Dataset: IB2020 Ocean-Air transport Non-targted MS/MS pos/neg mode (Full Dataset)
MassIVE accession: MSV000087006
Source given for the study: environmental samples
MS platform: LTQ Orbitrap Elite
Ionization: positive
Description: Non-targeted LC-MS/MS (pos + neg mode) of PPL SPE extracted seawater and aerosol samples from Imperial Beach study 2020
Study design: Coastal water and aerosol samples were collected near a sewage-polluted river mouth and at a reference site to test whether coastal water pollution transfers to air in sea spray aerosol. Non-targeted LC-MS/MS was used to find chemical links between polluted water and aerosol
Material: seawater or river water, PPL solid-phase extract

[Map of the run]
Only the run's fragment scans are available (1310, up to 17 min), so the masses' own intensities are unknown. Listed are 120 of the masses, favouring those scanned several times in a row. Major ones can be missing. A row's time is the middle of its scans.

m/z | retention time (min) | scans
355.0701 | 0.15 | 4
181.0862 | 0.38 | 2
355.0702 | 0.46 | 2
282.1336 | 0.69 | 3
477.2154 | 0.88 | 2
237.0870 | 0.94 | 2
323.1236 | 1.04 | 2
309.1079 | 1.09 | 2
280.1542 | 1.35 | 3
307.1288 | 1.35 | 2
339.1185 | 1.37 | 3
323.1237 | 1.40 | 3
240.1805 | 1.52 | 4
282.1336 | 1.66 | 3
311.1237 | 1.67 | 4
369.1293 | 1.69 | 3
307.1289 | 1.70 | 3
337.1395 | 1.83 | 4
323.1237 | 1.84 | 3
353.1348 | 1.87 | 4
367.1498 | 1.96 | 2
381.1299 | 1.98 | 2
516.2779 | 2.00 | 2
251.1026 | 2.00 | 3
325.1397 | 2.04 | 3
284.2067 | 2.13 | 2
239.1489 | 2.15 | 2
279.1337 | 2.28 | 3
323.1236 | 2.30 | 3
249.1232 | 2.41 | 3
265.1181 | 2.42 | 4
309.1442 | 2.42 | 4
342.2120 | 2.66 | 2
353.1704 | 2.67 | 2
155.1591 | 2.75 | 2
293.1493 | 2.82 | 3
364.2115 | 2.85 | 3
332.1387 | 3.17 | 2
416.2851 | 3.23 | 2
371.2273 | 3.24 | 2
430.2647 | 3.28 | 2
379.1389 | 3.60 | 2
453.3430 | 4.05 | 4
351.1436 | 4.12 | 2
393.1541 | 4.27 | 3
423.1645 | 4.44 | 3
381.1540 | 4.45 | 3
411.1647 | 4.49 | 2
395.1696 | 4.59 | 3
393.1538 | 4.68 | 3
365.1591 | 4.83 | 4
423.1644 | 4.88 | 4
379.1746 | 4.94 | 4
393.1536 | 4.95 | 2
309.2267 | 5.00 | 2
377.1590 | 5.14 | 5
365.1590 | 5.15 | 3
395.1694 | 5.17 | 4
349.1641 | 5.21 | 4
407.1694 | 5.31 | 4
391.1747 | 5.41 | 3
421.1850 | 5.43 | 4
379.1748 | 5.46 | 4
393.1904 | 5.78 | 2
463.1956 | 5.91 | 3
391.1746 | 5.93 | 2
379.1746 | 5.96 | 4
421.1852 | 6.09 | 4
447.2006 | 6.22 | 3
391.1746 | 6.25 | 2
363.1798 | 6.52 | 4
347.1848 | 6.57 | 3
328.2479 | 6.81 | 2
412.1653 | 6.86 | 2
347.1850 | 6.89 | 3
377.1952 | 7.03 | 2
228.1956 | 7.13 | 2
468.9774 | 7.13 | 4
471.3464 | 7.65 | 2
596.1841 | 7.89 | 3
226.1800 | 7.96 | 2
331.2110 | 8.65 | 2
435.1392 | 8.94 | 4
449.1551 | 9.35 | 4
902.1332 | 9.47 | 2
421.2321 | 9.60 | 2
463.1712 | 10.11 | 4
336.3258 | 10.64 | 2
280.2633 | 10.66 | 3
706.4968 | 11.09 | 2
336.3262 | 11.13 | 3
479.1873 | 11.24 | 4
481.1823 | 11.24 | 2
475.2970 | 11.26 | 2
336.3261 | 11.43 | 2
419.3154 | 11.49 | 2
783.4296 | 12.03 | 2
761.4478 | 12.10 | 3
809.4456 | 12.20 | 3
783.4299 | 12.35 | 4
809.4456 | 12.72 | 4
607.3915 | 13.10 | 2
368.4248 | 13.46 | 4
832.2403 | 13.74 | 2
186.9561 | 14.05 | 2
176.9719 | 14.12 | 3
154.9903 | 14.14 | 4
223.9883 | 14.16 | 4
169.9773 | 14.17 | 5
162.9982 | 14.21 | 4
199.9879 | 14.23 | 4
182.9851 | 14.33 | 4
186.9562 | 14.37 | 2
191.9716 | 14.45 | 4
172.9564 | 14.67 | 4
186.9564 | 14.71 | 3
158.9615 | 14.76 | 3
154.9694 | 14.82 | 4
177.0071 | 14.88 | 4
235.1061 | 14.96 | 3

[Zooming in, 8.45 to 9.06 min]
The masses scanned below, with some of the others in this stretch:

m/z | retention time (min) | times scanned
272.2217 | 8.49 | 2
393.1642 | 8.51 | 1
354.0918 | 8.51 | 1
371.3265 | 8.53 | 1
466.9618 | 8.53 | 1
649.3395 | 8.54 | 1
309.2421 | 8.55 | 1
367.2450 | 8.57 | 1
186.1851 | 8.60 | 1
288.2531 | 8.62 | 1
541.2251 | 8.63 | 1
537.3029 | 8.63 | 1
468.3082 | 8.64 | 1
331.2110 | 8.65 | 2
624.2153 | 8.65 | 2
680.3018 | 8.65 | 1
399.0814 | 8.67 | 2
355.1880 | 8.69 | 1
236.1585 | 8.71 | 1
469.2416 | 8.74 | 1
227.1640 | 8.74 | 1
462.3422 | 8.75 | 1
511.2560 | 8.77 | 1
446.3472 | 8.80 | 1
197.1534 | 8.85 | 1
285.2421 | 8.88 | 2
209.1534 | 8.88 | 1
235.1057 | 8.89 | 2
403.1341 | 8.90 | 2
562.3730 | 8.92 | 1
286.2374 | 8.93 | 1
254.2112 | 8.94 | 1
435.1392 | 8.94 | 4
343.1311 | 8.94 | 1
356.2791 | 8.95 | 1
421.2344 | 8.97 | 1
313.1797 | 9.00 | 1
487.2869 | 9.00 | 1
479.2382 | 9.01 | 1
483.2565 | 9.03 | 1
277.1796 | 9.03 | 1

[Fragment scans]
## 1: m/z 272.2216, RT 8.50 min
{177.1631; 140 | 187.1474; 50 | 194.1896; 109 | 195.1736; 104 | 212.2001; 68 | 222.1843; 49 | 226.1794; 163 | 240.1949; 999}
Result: The ion is C15H30NO3+.
Peak assignments:
- 177.1631: C13H21+
- 187.1474: C14H19+
- 194.1896: C13H24N+ loss of C2H6O3
- 195.1736: C13H23O+ loss of C2H7NO2
- 212.2001: C13H26NO+ loss of C2H4O2
- 222.1843: C14H24NO+
- 226.1794: C13H24NO2+ loss of C2H6O
- 240.1949: C14H26NO2+ loss of CH4O

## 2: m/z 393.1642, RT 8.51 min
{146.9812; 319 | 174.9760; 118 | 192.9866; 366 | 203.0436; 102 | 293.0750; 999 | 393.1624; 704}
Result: C15H31NaO8P+; most likely C15H31O8P as [M+Na]+. No structure assigned. Likely class: Organic phosphoric acids and derivatives.
Peak assignments:
- 146.9812: C2H5NaO4P+
- 174.9760: C3H5NaO5P+
- 192.9866: C3H7NaO6P+
- 203.0436: C6H13NaO4P+
- 293.0750: C9H19NaO7P+
- 393.1624: C15H31NaO8P+ (precursor)
Candidates for C15H31O8P [M+Na]+, with the chance of each:
- 2-[bis(2-butoxyethoxy)phosphoryloxy]ethyl formate, CCCCOCCOP(=O)(OCCOC=O)OCCOCCCC 20%
- CCCCOCCOP(=O)(OCCOCCCC)OCC(=O)OC (in silico) 10%
- none of these 70%

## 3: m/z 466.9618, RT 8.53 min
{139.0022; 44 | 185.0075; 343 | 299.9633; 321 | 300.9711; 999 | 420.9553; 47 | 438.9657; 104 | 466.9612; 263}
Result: Mass differences fit CO to 438.9657. Candidate ion formulas, none certain: C10H13O17P2+ 0.83. Under C10H13O17P2+: peaks explained: 438.9657 C9H13O16P2+, 420.9553 C9H11O15P2+, 185.0075 C7H5O6+. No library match.

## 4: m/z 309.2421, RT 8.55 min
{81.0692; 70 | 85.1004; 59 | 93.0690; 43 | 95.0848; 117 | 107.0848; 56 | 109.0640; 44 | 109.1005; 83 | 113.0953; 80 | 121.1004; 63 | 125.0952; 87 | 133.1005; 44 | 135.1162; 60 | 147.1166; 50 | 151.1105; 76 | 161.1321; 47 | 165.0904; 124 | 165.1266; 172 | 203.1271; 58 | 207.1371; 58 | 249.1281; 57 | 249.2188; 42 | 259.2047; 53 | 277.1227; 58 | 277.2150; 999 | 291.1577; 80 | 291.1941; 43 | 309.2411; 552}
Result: The ion is C19H33O3+.
Peak assignments:
- 81.0692: C6H9+
- 85.1004: C6H13+
- 93.0690: C7H9+
- 95.0848: C7H11+
- 107.0848: C8H11+
- 109.0640: C7H9O+
- 109.1005: C8H13+
- 113.0953: C7H13O+
- 121.1004: C9H13+
- 125.0952: C8H13O+
- 133.1005: C10H13+
- 135.1162: C10H15+
- 147.1166: C11H15+
- 151.1105: C10H15O+
- 161.1321: C12H17+
- 165.0904: C10H13O2+
- 165.1266: C11H17O+
- 207.1371: C13H19O2+
- 259.2047: C18H27O+
- 277.2150: C18H29O2+ loss of CH4O
- 309.2411: C19H33O3+ (precursor)

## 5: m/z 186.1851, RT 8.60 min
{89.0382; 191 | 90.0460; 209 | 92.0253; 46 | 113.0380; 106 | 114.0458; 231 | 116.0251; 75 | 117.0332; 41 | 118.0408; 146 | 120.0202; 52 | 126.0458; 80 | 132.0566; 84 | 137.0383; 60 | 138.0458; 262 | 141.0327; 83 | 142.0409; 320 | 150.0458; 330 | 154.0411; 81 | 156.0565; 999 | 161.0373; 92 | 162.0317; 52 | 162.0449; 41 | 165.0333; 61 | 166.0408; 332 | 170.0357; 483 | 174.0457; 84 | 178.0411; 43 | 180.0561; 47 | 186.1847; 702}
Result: No formula scored well. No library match.

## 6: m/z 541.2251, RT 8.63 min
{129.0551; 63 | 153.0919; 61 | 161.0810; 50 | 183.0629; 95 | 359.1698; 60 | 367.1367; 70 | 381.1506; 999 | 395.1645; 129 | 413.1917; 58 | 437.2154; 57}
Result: C24H38NaO12+; most likely C24H38O12 as [M+Na]+. No structure assigned.
Peak assignments:
- 129.0551: C6H9O3+
- 161.0810: C7H13O4+
- 183.0629: C7H12NaO4+
- 359.1698: C17H27O8+
- 367.1367: C18H23O8+
- 381.1506: C17H26NaO8+
- 437.2154: C23H33O8+

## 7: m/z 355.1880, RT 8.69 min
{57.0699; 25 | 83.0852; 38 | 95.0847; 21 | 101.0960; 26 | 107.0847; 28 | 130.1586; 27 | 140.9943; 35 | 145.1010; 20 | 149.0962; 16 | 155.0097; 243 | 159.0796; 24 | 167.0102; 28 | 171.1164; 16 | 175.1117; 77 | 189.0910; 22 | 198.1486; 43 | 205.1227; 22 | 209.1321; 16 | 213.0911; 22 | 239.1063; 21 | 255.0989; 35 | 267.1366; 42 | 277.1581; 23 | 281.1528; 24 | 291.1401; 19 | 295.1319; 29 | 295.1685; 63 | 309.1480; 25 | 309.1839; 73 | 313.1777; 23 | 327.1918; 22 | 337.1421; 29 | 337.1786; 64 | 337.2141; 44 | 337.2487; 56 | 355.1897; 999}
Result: By mass alone: 171.1164 C13H15+, 145.1010 C11H13+, 130.1586 C8H20N+, 107.0847 C8H11+, 101.0960 C6H13O+, 95.0847 C7H11+, 83.0852 C6H11+, 57.0699 C4H9+. No formula scored well. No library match.

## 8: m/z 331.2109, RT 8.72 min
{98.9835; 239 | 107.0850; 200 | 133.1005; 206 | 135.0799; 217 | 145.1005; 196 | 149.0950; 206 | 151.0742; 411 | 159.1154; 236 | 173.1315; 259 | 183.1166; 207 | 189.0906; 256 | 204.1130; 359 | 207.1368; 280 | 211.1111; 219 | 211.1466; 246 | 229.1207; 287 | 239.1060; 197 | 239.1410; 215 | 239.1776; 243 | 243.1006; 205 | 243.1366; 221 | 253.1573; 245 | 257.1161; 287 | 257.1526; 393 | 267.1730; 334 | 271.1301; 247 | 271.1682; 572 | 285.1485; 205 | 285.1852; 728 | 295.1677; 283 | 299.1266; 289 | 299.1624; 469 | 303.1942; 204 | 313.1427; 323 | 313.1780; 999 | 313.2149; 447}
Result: By mass alone: 107.0850 C8H11+. No formula scored well. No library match.

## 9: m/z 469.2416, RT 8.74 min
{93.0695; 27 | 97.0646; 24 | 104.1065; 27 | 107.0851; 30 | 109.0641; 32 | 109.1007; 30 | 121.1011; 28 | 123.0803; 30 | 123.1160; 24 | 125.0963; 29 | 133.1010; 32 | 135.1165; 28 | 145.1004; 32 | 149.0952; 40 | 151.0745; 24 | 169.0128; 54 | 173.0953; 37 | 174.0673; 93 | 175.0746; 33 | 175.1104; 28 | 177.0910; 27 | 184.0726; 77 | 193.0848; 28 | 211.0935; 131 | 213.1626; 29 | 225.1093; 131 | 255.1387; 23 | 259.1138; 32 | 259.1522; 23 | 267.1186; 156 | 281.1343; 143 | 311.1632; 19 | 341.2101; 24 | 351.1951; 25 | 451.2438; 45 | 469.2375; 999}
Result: By mass alone: 149.0952 C10H13O+, 145.1004 C11H13+, 135.1165 C10H15+, 133.1010 C10H13+, 123.1160 C9H15+, 123.0803 C8H11O+, 121.1011 C9H13+, 109.1007 C8H13+, 109.0641 C7H9O+, 107.0851 C8H11+, 104.1065 C5H14NO+, 97.0646 C6H9O+, 93.0695 C7H9+. No formula scored well. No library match.

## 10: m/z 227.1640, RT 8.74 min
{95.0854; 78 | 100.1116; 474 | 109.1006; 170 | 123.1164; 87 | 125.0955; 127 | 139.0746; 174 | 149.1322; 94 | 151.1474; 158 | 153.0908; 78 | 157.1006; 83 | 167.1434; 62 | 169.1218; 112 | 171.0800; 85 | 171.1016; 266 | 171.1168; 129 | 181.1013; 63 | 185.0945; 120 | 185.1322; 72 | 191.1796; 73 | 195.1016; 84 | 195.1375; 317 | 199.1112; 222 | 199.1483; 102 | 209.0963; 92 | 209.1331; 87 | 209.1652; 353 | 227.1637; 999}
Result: C13H23O3+; most likely C13H22O3 as [M+H]+. No structure assigned.

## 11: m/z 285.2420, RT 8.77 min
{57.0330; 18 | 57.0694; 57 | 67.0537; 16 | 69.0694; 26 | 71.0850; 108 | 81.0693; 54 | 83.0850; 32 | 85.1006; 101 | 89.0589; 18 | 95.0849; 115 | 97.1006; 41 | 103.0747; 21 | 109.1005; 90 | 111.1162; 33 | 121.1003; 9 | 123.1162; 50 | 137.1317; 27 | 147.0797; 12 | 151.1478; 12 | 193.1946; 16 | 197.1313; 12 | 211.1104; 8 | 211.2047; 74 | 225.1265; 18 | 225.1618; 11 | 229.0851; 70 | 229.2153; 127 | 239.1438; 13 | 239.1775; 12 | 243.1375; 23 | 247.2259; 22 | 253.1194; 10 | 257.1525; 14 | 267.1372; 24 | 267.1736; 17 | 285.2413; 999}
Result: The ion is C17H33O3+.
Peak assignments:
- 57.0330: C3H5O+
- 57.0694: C4H9+
- 67.0537: C5H7+
- 69.0694: C5H9+
- 71.0850: C5H11+
- 81.0693: C6H9+
- 83.0850: C6H11+
- 85.1006: C6H13+
- 95.0849: C7H11+
- 97.1006: C7H13+
- 103.0747: C5H11O2+
- 109.1005: C8H13+
- 111.1162: C8H15+
- 121.1003: C9H13+
- 123.1162: C9H15+
- 137.1317: C10H17+
- 151.1478: C11H19+
- 193.1946: C14H25+ loss of C3H8O3
- 211.2047: C14H27O+ loss of C3H6O2
- 229.2153: C14H29O2+ loss of C3H4O
- 247.2259: C14H31O3+ loss of C3H2
- 285.2413: C17H33O3+ (precursor)

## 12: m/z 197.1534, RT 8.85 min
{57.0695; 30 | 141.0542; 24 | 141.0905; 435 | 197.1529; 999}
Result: C12H21O2+; most likely C12H20O2 as [M+H]+. No structure assigned.
Peak assignments:
- 57.0695: C4H9+
- 141.0905: C8H13O2+ loss of C4H8
- 197.1529: C12H21O2+ (precursor)

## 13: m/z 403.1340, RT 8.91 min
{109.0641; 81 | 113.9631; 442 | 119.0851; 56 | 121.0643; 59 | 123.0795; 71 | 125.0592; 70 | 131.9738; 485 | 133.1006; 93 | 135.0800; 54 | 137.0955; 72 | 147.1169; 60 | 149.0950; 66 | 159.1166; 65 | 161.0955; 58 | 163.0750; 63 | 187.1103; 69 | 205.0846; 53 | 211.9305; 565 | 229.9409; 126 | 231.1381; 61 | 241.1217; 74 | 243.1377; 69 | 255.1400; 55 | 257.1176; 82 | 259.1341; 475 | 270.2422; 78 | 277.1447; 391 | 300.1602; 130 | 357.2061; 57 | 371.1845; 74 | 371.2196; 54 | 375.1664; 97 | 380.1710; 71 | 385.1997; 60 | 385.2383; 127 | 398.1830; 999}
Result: Probably not a sample metabolite as such: iron adduct ion, FeC16H31N2O4S+.

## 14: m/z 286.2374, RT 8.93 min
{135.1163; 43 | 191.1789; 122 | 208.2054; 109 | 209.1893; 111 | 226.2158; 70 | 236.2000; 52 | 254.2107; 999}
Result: C16H32NO3+; most likely C16H31NO3 as [M+H]+. No structure assigned.
Peak assignments:
- 135.1163: C10H15+
- 191.1789: C14H23+
- 208.2054: C14H26N+ loss of C2H6O3
- 209.1893: C14H25O+ loss of C2H7NO2
- 226.2158: C14H28NO+ loss of C2H4O2
- 236.2000: C15H26NO+
- 254.2107: C15H28NO2+ loss of CH4O

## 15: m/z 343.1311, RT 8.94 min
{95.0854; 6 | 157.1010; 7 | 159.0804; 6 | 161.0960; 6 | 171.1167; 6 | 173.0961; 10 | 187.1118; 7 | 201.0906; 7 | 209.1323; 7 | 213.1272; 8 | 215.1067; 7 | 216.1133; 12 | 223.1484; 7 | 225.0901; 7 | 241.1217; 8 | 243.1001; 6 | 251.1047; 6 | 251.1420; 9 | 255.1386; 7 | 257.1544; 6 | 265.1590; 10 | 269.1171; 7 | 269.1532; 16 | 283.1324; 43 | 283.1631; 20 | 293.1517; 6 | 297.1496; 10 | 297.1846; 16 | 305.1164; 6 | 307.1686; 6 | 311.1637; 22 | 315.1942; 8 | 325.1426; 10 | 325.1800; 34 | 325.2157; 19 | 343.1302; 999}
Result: By mass alone: 171.1167 C13H15+, 157.1010 C12H13+, 95.0854 C7H11+. No formula scored well. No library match.

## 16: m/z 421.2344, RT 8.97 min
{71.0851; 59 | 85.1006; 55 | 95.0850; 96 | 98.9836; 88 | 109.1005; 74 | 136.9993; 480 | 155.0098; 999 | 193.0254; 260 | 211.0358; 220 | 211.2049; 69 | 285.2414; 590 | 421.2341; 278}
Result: Probably LPG 14:0, C20H41O9P, as [M+H-2H2O]+.
Peak assignments:
- 71.0851: C5H11+
- 85.1006: C6H13+
- 95.0850: C7H11+
- 98.9836: H4O4P+
- 109.1005: C8H13+
- 136.9993: C3H6O4P+
- 155.0098: C3H8O5P+
- 193.0254: C6H10O5P+
- 211.0358: C6H12O6P+
- 211.2049: C14H27O+
- 285.2414: C17H33O3+
- 421.2341: C20H38O7P+ (precursor)

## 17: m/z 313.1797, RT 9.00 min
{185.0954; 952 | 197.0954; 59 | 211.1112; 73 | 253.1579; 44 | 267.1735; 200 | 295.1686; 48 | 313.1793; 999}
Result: The ion is C20H25O3+. Likely class: Prenol lipids.
Peak assignments:
- 185.0954: C13H13O+
- 197.0954: C14H13O+
- 211.1112: C15H15O+
- 253.1579: C18H21O+ loss of C2H4O2
- 267.1735: C19H23O+ loss of CH2O2
- 295.1686: C20H23O2+ loss of H2O
- 313.1793: C20H25O3+ (precursor)

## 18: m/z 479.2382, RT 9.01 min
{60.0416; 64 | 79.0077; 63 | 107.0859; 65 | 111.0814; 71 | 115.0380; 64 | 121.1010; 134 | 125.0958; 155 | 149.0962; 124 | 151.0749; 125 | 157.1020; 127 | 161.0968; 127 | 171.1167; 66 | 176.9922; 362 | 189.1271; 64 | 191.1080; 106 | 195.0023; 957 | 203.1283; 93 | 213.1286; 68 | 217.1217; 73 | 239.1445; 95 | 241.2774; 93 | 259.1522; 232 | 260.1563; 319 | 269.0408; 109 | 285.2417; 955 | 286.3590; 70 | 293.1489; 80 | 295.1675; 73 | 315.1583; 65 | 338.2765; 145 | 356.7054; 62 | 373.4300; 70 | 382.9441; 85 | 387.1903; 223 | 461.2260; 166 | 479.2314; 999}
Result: Mass differences fit H2O to 461.2260. By mass alone: 171.1167 C13H15+, 151.0749 C9H11O2+, 125.0958 C8H13O+, 121.1010 C9H13+, 115.0380 C5H7O3+. No formula scored well. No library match.

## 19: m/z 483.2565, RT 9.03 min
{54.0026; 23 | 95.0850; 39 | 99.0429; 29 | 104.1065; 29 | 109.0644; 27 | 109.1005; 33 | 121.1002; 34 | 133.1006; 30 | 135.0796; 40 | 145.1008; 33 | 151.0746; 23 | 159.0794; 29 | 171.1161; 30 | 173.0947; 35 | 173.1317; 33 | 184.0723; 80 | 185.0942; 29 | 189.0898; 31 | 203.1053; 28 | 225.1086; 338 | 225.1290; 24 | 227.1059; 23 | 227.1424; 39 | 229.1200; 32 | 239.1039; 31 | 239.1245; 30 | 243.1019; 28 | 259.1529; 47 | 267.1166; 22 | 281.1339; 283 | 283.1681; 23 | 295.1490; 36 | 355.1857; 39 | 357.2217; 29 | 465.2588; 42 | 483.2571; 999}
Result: C23H40NaO9+; most likely C23H40O9 as [M+Na]+. No structure assigned. A better scan would help confirm this.
Peak assignments:
- 95.0850: C7H11+
- 99.0429: C5H7O2+
- 109.0644: C7H9O+
- 109.1005: C8H13+
- 121.1002: C9H13+
- 133.1006: C10H13+
- 135.0796: C9H11O+
- 145.1008: C11H13+
- 151.0746: C9H11O2+
- 159.0794: C11H11O+
- 171.1161: C13H15+
- 173.0947: C12H13O+
- 173.1317: C13H17+
- 189.0898: C12H13O2+
- 203.1053: C13H15O2+
- 225.1086: C10H18NaO4+
- 227.1059: C15H15O2+
- 227.1424: C16H19O+
- 229.1200: C13H18NaO2+
- 239.1245: C11H20NaO4+
- 259.1529: C13H23O5+
- 281.1339: C13H22NaO5+
- 483.2571: C23H40NaO9+ (precursor)

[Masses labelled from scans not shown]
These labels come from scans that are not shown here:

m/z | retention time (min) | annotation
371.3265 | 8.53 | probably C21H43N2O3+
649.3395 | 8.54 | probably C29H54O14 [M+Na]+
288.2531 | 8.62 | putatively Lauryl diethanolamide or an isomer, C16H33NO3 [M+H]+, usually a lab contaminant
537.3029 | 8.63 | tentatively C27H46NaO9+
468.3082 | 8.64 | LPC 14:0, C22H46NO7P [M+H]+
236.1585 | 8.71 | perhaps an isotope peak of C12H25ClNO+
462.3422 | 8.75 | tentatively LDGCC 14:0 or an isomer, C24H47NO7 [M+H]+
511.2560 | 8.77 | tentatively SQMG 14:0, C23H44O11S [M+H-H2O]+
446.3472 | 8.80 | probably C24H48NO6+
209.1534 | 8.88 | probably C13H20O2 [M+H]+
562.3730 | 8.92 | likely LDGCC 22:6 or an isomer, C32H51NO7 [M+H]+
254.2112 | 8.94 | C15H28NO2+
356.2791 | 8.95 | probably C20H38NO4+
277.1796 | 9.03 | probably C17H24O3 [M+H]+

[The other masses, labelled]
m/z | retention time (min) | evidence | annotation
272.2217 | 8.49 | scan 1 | C15H30NO3+
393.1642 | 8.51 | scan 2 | probably C15H31O8P [M+Na]+
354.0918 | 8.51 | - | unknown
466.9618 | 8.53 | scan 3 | unknown
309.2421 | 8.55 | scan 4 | C19H33O3+
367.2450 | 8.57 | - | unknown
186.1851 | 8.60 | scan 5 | unknown
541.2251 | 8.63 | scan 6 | probably C24H38O12 [M+Na]+
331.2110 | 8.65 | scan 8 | unknown
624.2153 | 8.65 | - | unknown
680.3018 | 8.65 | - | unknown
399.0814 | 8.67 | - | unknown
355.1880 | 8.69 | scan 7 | unknown
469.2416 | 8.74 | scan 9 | unknown
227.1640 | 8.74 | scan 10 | probably C13H22O3 [M+H]+
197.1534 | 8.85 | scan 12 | probably C12H20O2 [M+H]+
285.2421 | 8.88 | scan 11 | C17H33O3+
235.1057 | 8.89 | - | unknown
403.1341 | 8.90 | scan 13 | probably an iron adduct ion
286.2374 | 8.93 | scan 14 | probably C16H31NO3 [M+H]+
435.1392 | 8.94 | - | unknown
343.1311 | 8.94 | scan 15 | unknown
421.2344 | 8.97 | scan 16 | likely LPG 14:0, C20H41O9P [M+H-2H2O]+
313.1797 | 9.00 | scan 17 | C20H25O3+
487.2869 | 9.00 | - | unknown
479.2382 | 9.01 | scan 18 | unknown
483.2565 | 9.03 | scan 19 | probably C23H40O9 [M+Na]+